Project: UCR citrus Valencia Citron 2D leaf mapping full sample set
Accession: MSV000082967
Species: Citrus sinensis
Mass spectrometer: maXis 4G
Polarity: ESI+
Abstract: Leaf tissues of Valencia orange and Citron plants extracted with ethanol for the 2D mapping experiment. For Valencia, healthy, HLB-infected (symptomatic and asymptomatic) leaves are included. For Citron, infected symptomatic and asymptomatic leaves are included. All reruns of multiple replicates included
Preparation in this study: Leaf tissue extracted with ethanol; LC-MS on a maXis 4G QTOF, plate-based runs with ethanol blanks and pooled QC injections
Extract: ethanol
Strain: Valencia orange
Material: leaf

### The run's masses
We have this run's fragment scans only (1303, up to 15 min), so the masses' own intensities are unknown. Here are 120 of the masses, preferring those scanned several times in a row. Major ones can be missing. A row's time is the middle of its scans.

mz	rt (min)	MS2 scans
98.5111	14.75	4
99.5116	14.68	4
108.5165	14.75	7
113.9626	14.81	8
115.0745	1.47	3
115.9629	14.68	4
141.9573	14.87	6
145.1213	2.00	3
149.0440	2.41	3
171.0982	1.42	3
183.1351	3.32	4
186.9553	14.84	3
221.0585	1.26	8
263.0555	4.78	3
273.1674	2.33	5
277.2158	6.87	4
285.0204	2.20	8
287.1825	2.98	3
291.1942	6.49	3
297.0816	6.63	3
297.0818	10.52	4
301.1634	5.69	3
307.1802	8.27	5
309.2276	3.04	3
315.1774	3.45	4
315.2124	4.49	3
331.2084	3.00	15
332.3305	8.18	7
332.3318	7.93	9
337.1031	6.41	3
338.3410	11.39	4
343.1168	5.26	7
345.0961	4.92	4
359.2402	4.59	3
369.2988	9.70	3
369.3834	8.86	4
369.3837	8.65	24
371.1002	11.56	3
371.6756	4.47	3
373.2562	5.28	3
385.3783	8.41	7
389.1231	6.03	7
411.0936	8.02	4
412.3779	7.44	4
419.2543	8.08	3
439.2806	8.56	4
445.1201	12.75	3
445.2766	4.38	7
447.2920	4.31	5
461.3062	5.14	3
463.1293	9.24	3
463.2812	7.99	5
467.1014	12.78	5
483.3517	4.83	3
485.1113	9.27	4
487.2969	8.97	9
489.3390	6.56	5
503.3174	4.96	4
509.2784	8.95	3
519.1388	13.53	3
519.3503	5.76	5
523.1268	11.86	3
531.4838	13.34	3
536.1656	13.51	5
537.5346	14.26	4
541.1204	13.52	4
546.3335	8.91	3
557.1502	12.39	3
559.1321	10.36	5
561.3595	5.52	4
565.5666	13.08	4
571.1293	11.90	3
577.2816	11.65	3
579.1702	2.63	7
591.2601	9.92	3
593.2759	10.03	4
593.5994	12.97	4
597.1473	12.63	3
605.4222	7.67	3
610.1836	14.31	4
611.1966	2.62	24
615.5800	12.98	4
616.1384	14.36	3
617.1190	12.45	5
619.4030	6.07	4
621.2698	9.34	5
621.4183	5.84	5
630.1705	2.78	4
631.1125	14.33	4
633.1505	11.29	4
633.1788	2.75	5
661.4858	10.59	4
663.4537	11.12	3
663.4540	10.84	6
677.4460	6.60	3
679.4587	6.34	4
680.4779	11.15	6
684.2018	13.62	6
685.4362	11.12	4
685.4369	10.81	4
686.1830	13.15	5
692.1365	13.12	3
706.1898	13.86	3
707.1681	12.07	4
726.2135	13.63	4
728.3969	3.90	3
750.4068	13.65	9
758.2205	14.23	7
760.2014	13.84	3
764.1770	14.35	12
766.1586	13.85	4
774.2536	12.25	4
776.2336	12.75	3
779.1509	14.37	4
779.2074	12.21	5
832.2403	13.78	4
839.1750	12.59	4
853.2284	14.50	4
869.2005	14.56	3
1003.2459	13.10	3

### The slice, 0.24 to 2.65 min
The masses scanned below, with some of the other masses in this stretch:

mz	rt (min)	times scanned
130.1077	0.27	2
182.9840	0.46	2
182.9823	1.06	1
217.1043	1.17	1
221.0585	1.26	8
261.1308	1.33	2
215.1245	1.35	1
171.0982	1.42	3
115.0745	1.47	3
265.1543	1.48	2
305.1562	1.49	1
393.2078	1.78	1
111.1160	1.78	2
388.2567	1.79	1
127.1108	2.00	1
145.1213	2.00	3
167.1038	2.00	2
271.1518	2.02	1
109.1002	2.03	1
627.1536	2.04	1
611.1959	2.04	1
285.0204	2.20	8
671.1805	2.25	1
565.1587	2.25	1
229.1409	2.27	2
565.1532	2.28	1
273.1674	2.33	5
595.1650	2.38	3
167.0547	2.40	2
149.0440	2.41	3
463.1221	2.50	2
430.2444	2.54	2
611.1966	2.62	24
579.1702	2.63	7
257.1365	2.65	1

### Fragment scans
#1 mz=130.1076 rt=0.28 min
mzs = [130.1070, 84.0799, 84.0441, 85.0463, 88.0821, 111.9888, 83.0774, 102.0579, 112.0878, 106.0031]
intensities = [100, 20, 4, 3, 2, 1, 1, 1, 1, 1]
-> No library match. No formula scored well.

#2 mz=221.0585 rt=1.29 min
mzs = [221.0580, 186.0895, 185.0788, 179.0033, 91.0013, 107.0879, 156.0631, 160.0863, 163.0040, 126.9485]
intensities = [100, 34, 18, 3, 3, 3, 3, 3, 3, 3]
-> Likely formula C10H9ClN4 ([M+H]+, ion C10H10ClN4+). A better scan would help confirm this.
Annotated peaks:
m/z 160.0863 C9H10N3+ (CClN lost)
m/z 163.0040 C8H4ClN2+ (C2H6N2 lost)
m/z 221.0580 C10H10ClN4+ (precursor)

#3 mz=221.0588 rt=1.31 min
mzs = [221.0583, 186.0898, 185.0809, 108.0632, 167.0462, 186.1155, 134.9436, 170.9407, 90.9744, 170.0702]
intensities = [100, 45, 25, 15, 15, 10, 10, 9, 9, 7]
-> Likely formula C10H9ClN4 ([M+H]+, ion C10H10ClN4+). A better scan would help confirm this.
Candidates for C10H9ClN4 [M+H]+, with the chance of each:
4-N-(5-chloropyrimidin-2-yl)benzene-1,4-diamine, Nc1ccc(Nc2ncc(Cl)cn2)cc1 0.24
Nc1ccc(Nc2nccc(Cl)n2)cc1 (in silico) 0.11
4-N-(6-chloropyridazin-3-yl)benzene-1,4-diamine, Nc1ccc(Nc2ccc(Cl)nn2)cc1 0.03
none of these 0.62
Annotated peaks:
m/z 170.0702 C10H8N3+ (H2ClN lost)
m/z 185.0809 C10H9N4+ (HCl lost)
m/z 221.0583 C10H10ClN4+ (precursor)

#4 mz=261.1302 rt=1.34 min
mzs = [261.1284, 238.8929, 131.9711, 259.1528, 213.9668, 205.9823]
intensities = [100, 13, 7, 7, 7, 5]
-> The ion is C10H22NaO6+. Another ion of the same compound would help confirm this.

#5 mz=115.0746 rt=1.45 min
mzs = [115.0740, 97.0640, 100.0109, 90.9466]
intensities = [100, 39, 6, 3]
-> Likely formula C6H10O2 ([M+H]+, ion C6H11O2+). A better scan would help confirm this.
Candidates for C6H10O2 [M+H]+, with the chance of each:
Caprolactone, O=C1CCCCCO1 0.28
5-Hexanolide, CC1CCCC(=O)O1 0.04
Hexane-2,5-dione, CC(=O)CCC(C)=O 0.04
Gamma-Caprolactone, CCC1CCC(=O)O1 0.03
none of these 0.61
Annotated peaks:
m/z 97.0640 C6H9O+ (H2O lost)
m/z 115.0740 C6H11O2+ (precursor)

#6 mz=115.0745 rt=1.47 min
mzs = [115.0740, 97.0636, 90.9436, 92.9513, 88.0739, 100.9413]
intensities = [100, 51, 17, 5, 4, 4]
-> Likely formula C6H10O2 ([M+H]+, ion C6H11O2+).
Candidates for C6H10O2 [M+H]+, with the chance of each:
Caprolactone, O=C1CCCCCO1 0.31
5-Hexanolide, CC1CCCC(=O)O1 0.04
Hexane-2,5-dione, CC(=O)CCC(C)=O 0.04
Gamma-Caprolactone, CCC1CCC(=O)O1 0.03
none of these 0.58
Annotated peaks:
m/z 97.0636 C6H9O+ (H2O lost)
m/z 115.0740 C6H11O2+ (precursor)

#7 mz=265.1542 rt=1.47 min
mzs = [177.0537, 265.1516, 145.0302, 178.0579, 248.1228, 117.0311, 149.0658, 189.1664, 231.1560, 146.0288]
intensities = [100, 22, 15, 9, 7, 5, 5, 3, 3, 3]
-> [M+H]+ of Feruloylputrescine (C14H20N2O3); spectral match. C(CN)CCNC(=O)C=Cc1ccc(O)c(OC)c1.
Annotated peaks:
m/z 177.0537 C10H9O3+ feruloyl acylium
m/z 265.1516 C14H21N2O3+ (precursor)

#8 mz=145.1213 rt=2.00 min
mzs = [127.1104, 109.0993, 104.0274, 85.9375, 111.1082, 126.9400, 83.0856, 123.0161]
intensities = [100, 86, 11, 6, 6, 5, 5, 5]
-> Likely formula C8H16O2 ([M+H]+, ion C8H17O2+). A better scan would help confirm this.
Annotated peaks:
m/z 83.0856 C6H11+ (C2H6O2 lost)
m/z 127.1104 C8H15O+ (H2O lost)

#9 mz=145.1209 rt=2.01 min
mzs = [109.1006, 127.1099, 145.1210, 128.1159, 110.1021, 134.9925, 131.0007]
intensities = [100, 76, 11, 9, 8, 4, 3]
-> Likely formula C8H16O2 ([M+H]+, ion C8H17O2+). A better scan would help confirm this.
Annotated peaks:
m/z 109.1006 C8H13+ (2 H2O lost)
m/z 145.1210 C8H17O2+ (precursor)

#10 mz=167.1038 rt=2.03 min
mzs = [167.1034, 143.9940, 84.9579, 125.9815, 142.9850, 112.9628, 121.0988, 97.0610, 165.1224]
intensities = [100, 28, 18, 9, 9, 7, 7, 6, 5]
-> Elutes with scan 8, and the two masses fit one molecule, C8H16O2, as [M+H]+ there and [M+Na]+ here. The ion is then C8H16NaO2+.

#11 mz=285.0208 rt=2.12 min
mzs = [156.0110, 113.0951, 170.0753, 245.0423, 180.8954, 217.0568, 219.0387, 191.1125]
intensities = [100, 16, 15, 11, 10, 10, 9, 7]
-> [M+H]+ of C10H9ClN4O2S; best candidate, uncertain: Sulfachloropyridazine, Nc1ccc(S(=O)(=O)Nc2ccc(Cl)nn2)cc1.
Candidates for C10H9ClN4O2S [M+H]+, with the chance of each:
Sulfachloropyridazine, Nc1ccc(S(=O)(=O)Nc2ccc(Cl)nn2)cc1 0.61
Sulfaclozine, Nc1ccc(S(=O)(=O)Nc2cncc(Cl)n2)cc1 0.08
none of these 0.31
Annotated peaks:
m/z 156.0110 C6H6NO2S+

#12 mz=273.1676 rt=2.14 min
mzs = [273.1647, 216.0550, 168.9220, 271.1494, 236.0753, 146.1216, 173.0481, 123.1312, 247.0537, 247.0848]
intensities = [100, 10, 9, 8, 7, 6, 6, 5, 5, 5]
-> Ion formula probably C12H26NaO5+. Another ion of the same compound would help confirm this.

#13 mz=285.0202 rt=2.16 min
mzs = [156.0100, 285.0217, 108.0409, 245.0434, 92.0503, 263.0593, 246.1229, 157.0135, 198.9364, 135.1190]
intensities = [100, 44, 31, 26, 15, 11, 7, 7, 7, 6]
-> [M+H]+ of C10H9ClN4O2S; best candidate, uncertain: Sulfaclozine, Nc1ccc(S(=O)(=O)Nc2cncc(Cl)n2)cc1. A better scan would help confirm this.
Candidates for C10H9ClN4O2S [M+H]+, with the chance of each:
Sulfaclozine, Nc1ccc(S(=O)(=O)Nc2cncc(Cl)n2)cc1 0.54
Sulfachloropyridazine, Nc1ccc(S(=O)(=O)Nc2ccc(Cl)nn2)cc1 0.29
none of these 0.17
Annotated peaks:
m/z 92.0503 C6H6N+
m/z 156.0100 C6H6NO2S+
m/z 285.0217 C10H10ClN4O2S+ (precursor)

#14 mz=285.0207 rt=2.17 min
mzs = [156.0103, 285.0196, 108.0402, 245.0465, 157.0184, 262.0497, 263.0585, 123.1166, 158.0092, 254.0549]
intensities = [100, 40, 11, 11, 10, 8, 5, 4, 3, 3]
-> [M+H]+ of C10H9ClN4O2S; best candidate, uncertain: Sulfachloropyridazine, Nc1ccc(S(=O)(=O)Nc2ccc(Cl)nn2)cc1. Class: Benzene and substituted derivatives.
Candidates for C10H9ClN4O2S [M+H]+, with the chance of each:
Sulfachloropyridazine, Nc1ccc(S(=O)(=O)Nc2ccc(Cl)nn2)cc1 0.58
Sulfaclozine, Nc1ccc(S(=O)(=O)Nc2cncc(Cl)n2)cc1 0.33
none of these 0.09
Annotated peaks:
m/z 156.0103 C6H6NO2S+
m/z 285.0196 C10H10ClN4O2S+ (precursor)

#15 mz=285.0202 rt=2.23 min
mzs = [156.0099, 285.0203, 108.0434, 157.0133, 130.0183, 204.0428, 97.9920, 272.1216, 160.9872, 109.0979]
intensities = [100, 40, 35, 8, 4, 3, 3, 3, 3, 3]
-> Likely Sulfachloropyridazine, Nc1ccc(S(=O)(=O)Nc2ccc(Cl)nn2)cc1 (C10H9ClN4O2S, [M+H]+). Class: Benzene and substituted derivatives.
Candidates for C10H9ClN4O2S [M+H]+, with the chance of each:
Sulfachloropyridazine, Nc1ccc(S(=O)(=O)Nc2ccc(Cl)nn2)cc1 0.88
Sulfaclozine, Nc1ccc(S(=O)(=O)Nc2cncc(Cl)n2)cc1 0.04
none of these 0.08
Annotated peaks:
m/z 108.0434 C6H6NO+
m/z 285.0203 C10H10ClN4O2S+ (precursor)

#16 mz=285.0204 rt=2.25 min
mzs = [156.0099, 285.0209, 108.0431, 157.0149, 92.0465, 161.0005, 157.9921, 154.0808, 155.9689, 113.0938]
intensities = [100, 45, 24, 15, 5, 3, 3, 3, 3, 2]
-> Likely Sulfachloropyridazine, Nc1ccc(S(=O)(=O)Nc2ccc(Cl)nn2)cc1 (C10H9ClN4O2S, [M+H]+).
Candidates for C10H9ClN4O2S [M+H]+, with the chance of each:
Sulfachloropyridazine, Nc1ccc(S(=O)(=O)Nc2ccc(Cl)nn2)cc1 0.88
Sulfaclozine, Nc1ccc(S(=O)(=O)Nc2cncc(Cl)n2)cc1 0.04
none of these 0.08
Annotated peaks:
m/z 108.0431 C6H6NO+
m/z 285.0209 C10H10ClN4O2S+ (precursor)

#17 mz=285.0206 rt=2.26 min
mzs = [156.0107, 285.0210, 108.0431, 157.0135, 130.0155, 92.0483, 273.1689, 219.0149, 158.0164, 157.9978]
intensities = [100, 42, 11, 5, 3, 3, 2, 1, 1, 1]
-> Best structure, with high confidence: Sulfachloropyridazine, Nc1ccc(S(=O)(=O)Nc2ccc(Cl)nn2)cc1 (C10H9ClN4O2S, [M+H]+). Class: Benzene and substituted derivatives.
Candidates for C10H9ClN4O2S [M+H]+, with the chance of each:
Sulfachloropyridazine, Nc1ccc(S(=O)(=O)Nc2ccc(Cl)nn2)cc1 0.91
Sulfaclozine, Nc1ccc(S(=O)(=O)Nc2cncc(Cl)n2)cc1 0.04
none of these 0.05
Annotated peaks:
m/z 108.0431 C6H6NO+
m/z 156.0107 C6H6NO2S+ (*S(=O)(=O)c1ccc(N)cc1)
m/z 285.0210 C10H10ClN4O2S+ (precursor)

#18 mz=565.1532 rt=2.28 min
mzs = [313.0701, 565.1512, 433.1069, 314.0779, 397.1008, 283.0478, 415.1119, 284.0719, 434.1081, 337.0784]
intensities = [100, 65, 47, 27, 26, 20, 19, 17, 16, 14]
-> Likely formula C26H28O14 ([M+H]+, ion C26H29O14+).

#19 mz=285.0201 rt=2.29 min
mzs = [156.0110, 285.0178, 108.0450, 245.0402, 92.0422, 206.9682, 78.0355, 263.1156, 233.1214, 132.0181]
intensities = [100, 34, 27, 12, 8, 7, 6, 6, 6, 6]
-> Likely Sulfachloropyridazine, Nc1ccc(S(=O)(=O)Nc2ccc(Cl)nn2)cc1 or a close isomer (C10H9ClN4O2S, [M+H]+).
Annotated peaks:
m/z 108.0450 C6H6NO+
m/z 156.0110 C6H6NO2S+
m/z 285.0178 C10H10ClN4O2S+ (precursor)

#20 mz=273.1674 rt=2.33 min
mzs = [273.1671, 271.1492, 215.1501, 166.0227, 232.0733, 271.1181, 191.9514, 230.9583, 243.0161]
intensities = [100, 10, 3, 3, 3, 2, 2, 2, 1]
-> Ion formula probably C12H26NaO5+. Another ion of the same compound would help confirm this.

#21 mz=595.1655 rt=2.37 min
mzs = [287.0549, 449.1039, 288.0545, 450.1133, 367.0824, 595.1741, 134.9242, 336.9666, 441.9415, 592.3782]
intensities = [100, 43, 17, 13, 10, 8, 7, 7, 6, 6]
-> The ion is C27H31O15+. Class: Flavonoids.
Annotated peaks:
m/z 287.0549 C15H11O6+
m/z 336.9666 C9H5O14+
m/z 367.0824 C20H15O7+
m/z 449.1039 C21H21O11+

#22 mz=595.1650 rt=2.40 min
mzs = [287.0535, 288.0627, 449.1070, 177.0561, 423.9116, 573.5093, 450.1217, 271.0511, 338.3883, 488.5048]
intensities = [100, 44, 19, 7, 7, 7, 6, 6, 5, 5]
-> The ion is C27H31O15+. A better scan would help confirm this.
Annotated peaks:
m/z 287.0535 C15H11O6+
m/z 449.1070 C21H21O11+

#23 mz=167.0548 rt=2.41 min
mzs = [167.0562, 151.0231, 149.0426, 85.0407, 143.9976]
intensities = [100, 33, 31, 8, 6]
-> Likely siloxane background ion.

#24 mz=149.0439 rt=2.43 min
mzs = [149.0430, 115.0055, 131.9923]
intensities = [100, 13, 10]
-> Ion formula probably C5H9O5+. A better scan would help confirm this.

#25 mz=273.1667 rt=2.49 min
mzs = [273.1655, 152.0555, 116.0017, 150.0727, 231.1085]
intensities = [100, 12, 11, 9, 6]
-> The ion is C12H26NaO5+. Another ion of the same compound would help confirm this.

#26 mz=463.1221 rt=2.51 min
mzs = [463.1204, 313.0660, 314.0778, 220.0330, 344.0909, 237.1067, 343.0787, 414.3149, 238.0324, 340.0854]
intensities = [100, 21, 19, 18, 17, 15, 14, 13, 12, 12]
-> The ion is C22H23O11+. A better scan would help confirm this.

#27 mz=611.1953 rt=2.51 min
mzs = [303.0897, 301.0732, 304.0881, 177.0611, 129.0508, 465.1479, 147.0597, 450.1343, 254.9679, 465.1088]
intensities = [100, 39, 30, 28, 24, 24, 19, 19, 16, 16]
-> [M+H]+ of C28H34O15; a weak lead is Hesperidin, COc1ccc(C2CC(=O)c3c(O)cc(OC4OC(COC5OC(C)C(O)C(O)C5O)C(O)C(O)C4O)cc3O2)cc1O or something close to it. Class: Flavonoids.
Annotated peaks:
m/z 301.0732 C9H17O11+
m/z 303.0897 C9H19O11+

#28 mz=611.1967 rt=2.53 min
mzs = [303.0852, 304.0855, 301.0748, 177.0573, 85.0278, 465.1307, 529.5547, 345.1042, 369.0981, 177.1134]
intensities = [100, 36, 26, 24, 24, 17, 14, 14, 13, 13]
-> [M+H]+ of C28H34O15; a weak lead is Hesperidin, COc1ccc(C2CC(=O)c3c(O)cc(OC4OC(COC5OC(C)C(O)C(O)C5O)C(O)C(O)C4O)cc3O2)cc1O or something close to it.
Candidates for C28H34O15 [M+H]+, with the chance of each:
Hesperidin, COc1ccc(C2CC(=O)c3c(O)cc(OC4OC(COC5OC(C)C(O)C(O)C5O)C(O)C(O)C4O)cc3O2)cc1O 0.26
Neohesperidin, COc1ccc(C2CC(=O)c3c(O)cc(OC4OC(CO)C(O)C(O)C4OC4OC(C)C(O)C(O)C4O)cc3O2)cc1O 0.07
COc1ccc(C2CC(=O)c3c(O)cc(OC4OC(C)C(O)C(O)C4OC4OC(CO)C(O)C(O)C4O)cc3O2)cc1O 0.03
none of these 0.64
Annotated peaks:
m/z 85.0278 C4H5O2+
m/z 301.0748 C9H17O11+
m/z 303.0852 C16H15O6+
m/z 345.1042 C11H21O12+
m/z 369.0981 C20H17O7+

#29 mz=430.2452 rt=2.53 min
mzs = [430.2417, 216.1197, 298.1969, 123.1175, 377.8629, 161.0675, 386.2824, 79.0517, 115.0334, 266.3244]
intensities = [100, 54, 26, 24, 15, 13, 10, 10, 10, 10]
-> The ion is C21H36NO8+. A better scan would help confirm this.

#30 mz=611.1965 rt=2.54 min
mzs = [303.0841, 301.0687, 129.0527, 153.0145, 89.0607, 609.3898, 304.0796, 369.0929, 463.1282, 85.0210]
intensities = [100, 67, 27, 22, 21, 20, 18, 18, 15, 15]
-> [M+H]+ of C28H34O15; a weak lead is Hesperidin, COc1ccc(C2CC(=O)c3c(O)cc(OC4OC(COC5OC(C)C(O)C(O)C5O)C(O)C(O)C4O)cc3O2)cc1O or something close to it.
Candidates for C28H34O15 [M+H]+, with the chance of each:
Hesperidin, COc1ccc(C2CC(=O)c3c(O)cc(OC4OC(COC5OC(C)C(O)C(O)C5O)C(O)C(O)C4O)cc3O2)cc1O 0.26
COc1cc(O)cc(C2CC(=O)c3c(O)cc(OC4OC(CO)C(O)C(O)C4OC4OC(C)C(O)C(O)C4O)cc3O2)c1 0.07
COc1ccc(C=CC(=O)c2c(O)cc(OC3OC(CO)C(O)C(O)C3OC3OC(C)C(O)C(O)C3O)cc2O)cc1O 0.04
Clematin, COc1cc(C2CC(=O)c3c(O)cc(OC4OC(COC5OC(C)C(O)C(O)C5O)C(O)C(O)C4O)cc3O2)ccc1O 0.04
Neohesperidin, COc1ccc(C2CC(=O)c3c(O)cc(OC4OC(CO)C(O)C(O)C4OC4OC(C)C(O)C(O)C4O)cc3O2)cc1O 0.03
none of these 0.56
Annotated peaks:
m/z 89.0607 C4H9O2+
m/z 301.0687 C16H13O6+
m/z 303.0841 C16H15O6+
m/z 369.0929 C20H17O7+

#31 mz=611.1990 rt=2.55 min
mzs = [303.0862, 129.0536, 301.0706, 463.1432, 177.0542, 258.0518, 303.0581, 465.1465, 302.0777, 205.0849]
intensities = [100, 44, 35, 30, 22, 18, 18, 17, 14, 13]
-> Likely Hesperidin, COc1ccc(C2CC(=O)c3c(O)cc(OC4OC(COC5OC(C)C(O)C(O)C5O)C(O)C(O)C4O)cc3O2)cc1O or a close isomer (C28H34O15, [M+H]+).
Candidates for C28H34O15 [M+H]+, with the chance of each:
Hesperidin, COc1ccc(C2CC(=O)c3c(O)cc(OC4OC(COC5OC(C)C(O)C(O)C5O)C(O)C(O)C4O)cc3O2)cc1O 0.27
Neohesperidin, COc1ccc(C2CC(=O)c3c(O)cc(OC4OC(CO)C(O)C(O)C4OC4OC(C)C(O)C(O)C4O)cc3O2)cc1O 0.11
Clematin, COc1cc(C2CC(=O)c3c(O)cc(OC4OC(COC5OC(C)C(O)C(O)C5O)C(O)C(O)C4O)cc3O2)ccc1O 0.03
COc1ccc(C=CC(=O)c2c(O)cc(OC3OC(CO)C(O)C(O)C3OC3OC(C)C(O)C(O)C3O)cc2O)cc1O 0.03
none of these 0.56
Annotated peaks:
m/z 129.0536 C6H9O3+
m/z 177.0542 C10H9O3+
m/z 205.0849 C12H13O3+
m/z 301.0706 C16H13O6+
m/z 303.0862 C16H15O6+
m/z 463.1432 C19H27O13+

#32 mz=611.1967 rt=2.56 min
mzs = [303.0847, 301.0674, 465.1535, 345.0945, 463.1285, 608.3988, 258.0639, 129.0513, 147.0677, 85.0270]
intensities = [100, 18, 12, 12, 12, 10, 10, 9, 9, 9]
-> Likely Hesperidin, COc1ccc(C2CC(=O)c3c(O)cc(OC4OC(COC5OC(C)C(O)C(O)C5O)C(O)C(O)C4O)cc3O2)cc1O or a close isomer (C28H34O15, [M+H]+).
Annotated peaks:
m/z 85.0270 C4H5O2+
m/z 301.0674 C16H13O6+
m/z 303.0847 C16H15O6+
m/z 345.0945 C18H17O7+
m/z 465.1535 C26H25O8+

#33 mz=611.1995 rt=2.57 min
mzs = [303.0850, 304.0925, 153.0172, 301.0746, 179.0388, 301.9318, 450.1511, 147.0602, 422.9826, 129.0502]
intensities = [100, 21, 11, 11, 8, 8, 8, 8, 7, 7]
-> Likely formula C28H34O15 ([M+H]+, ion C28H35O15+).
Candidates for C28H34O15 [M+H]+, with the chance of each:
Hesperidin, COc1ccc(C2CC(=O)c3c(O)cc(OC4OC(COC5OC(C)C(O)C(O)C5O)C(O)C(O)C4O)cc3O2)cc1O 0.10
Neohesperidin, COc1ccc(C2CC(=O)c3c(O)cc(OC4OC(CO)C(O)C(O)C4OC4OC(C)C(O)C(O)C4O)cc3O2)cc1O 0.05
COc1cc(O)cc(C2CC(=O)c3c(O)cc(OC4OC(CO)C(O)C(O)C4OC4OC(C)C(O)C(O)C4O)cc3O2)c1 0.03
none of these 0.82
Annotated peaks:
m/z 153.0172 C7H5O4+
m/z 301.0746 C9H17O11+
m/z 303.0850 C16H15O6+

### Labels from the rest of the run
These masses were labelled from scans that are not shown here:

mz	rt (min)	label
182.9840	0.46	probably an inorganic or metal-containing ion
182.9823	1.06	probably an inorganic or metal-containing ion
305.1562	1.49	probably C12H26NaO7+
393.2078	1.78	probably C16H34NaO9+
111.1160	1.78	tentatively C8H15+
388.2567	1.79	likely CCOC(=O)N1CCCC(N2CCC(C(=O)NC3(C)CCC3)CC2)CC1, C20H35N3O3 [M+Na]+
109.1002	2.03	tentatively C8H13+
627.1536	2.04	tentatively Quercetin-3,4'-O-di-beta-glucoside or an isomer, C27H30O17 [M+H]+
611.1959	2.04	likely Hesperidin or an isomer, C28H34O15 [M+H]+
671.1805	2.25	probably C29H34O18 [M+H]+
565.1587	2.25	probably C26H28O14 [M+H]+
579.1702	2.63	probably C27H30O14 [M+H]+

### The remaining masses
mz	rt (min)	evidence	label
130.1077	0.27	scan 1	not assigned
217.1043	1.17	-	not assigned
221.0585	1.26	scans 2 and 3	probably C10H9ClN4 [M+H]+
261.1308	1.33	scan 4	probably C10H22NaO6+
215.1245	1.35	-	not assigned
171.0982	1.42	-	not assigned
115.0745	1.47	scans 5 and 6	probably C6H10O2 [M+H]+
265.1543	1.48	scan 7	putatively Feruloylputrescine, C14H20N2O3 [M+H]+
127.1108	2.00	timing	probably [M+H-H2O]+ of the molecule that gives 145.1213 (C8H16O2)
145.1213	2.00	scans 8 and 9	probably C8H16O2 [M+H]+
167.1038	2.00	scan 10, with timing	probably [M+Na]+ of the molecule that gives 145.1213 (C8H16O2)
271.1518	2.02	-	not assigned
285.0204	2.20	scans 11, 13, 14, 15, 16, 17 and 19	likely Sulfachloropyridazine, C10H9ClN4O2S [M+H]+, often an added standard
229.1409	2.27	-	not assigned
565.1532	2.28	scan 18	probably C26H28O14 [M+H]+
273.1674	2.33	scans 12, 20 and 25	tentatively C12H26NaO5+
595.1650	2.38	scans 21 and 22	C27H31O15+
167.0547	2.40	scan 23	probably a siloxane background ion
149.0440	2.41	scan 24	tentatively C5H9O5+
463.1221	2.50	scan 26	probably C22H23O11+
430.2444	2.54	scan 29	probably C21H36NO8+
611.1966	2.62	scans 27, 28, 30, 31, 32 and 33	likely Hesperidin or an isomer, C28H34O15 [M+H]+
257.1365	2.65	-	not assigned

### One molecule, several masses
- At 2.00 min, 3 masses probably come from one molecule, C8H16O2: 145.1213 [M+H]+, 167.1038 [M+Na]+ and 127.1108 [M+H-H2O]+.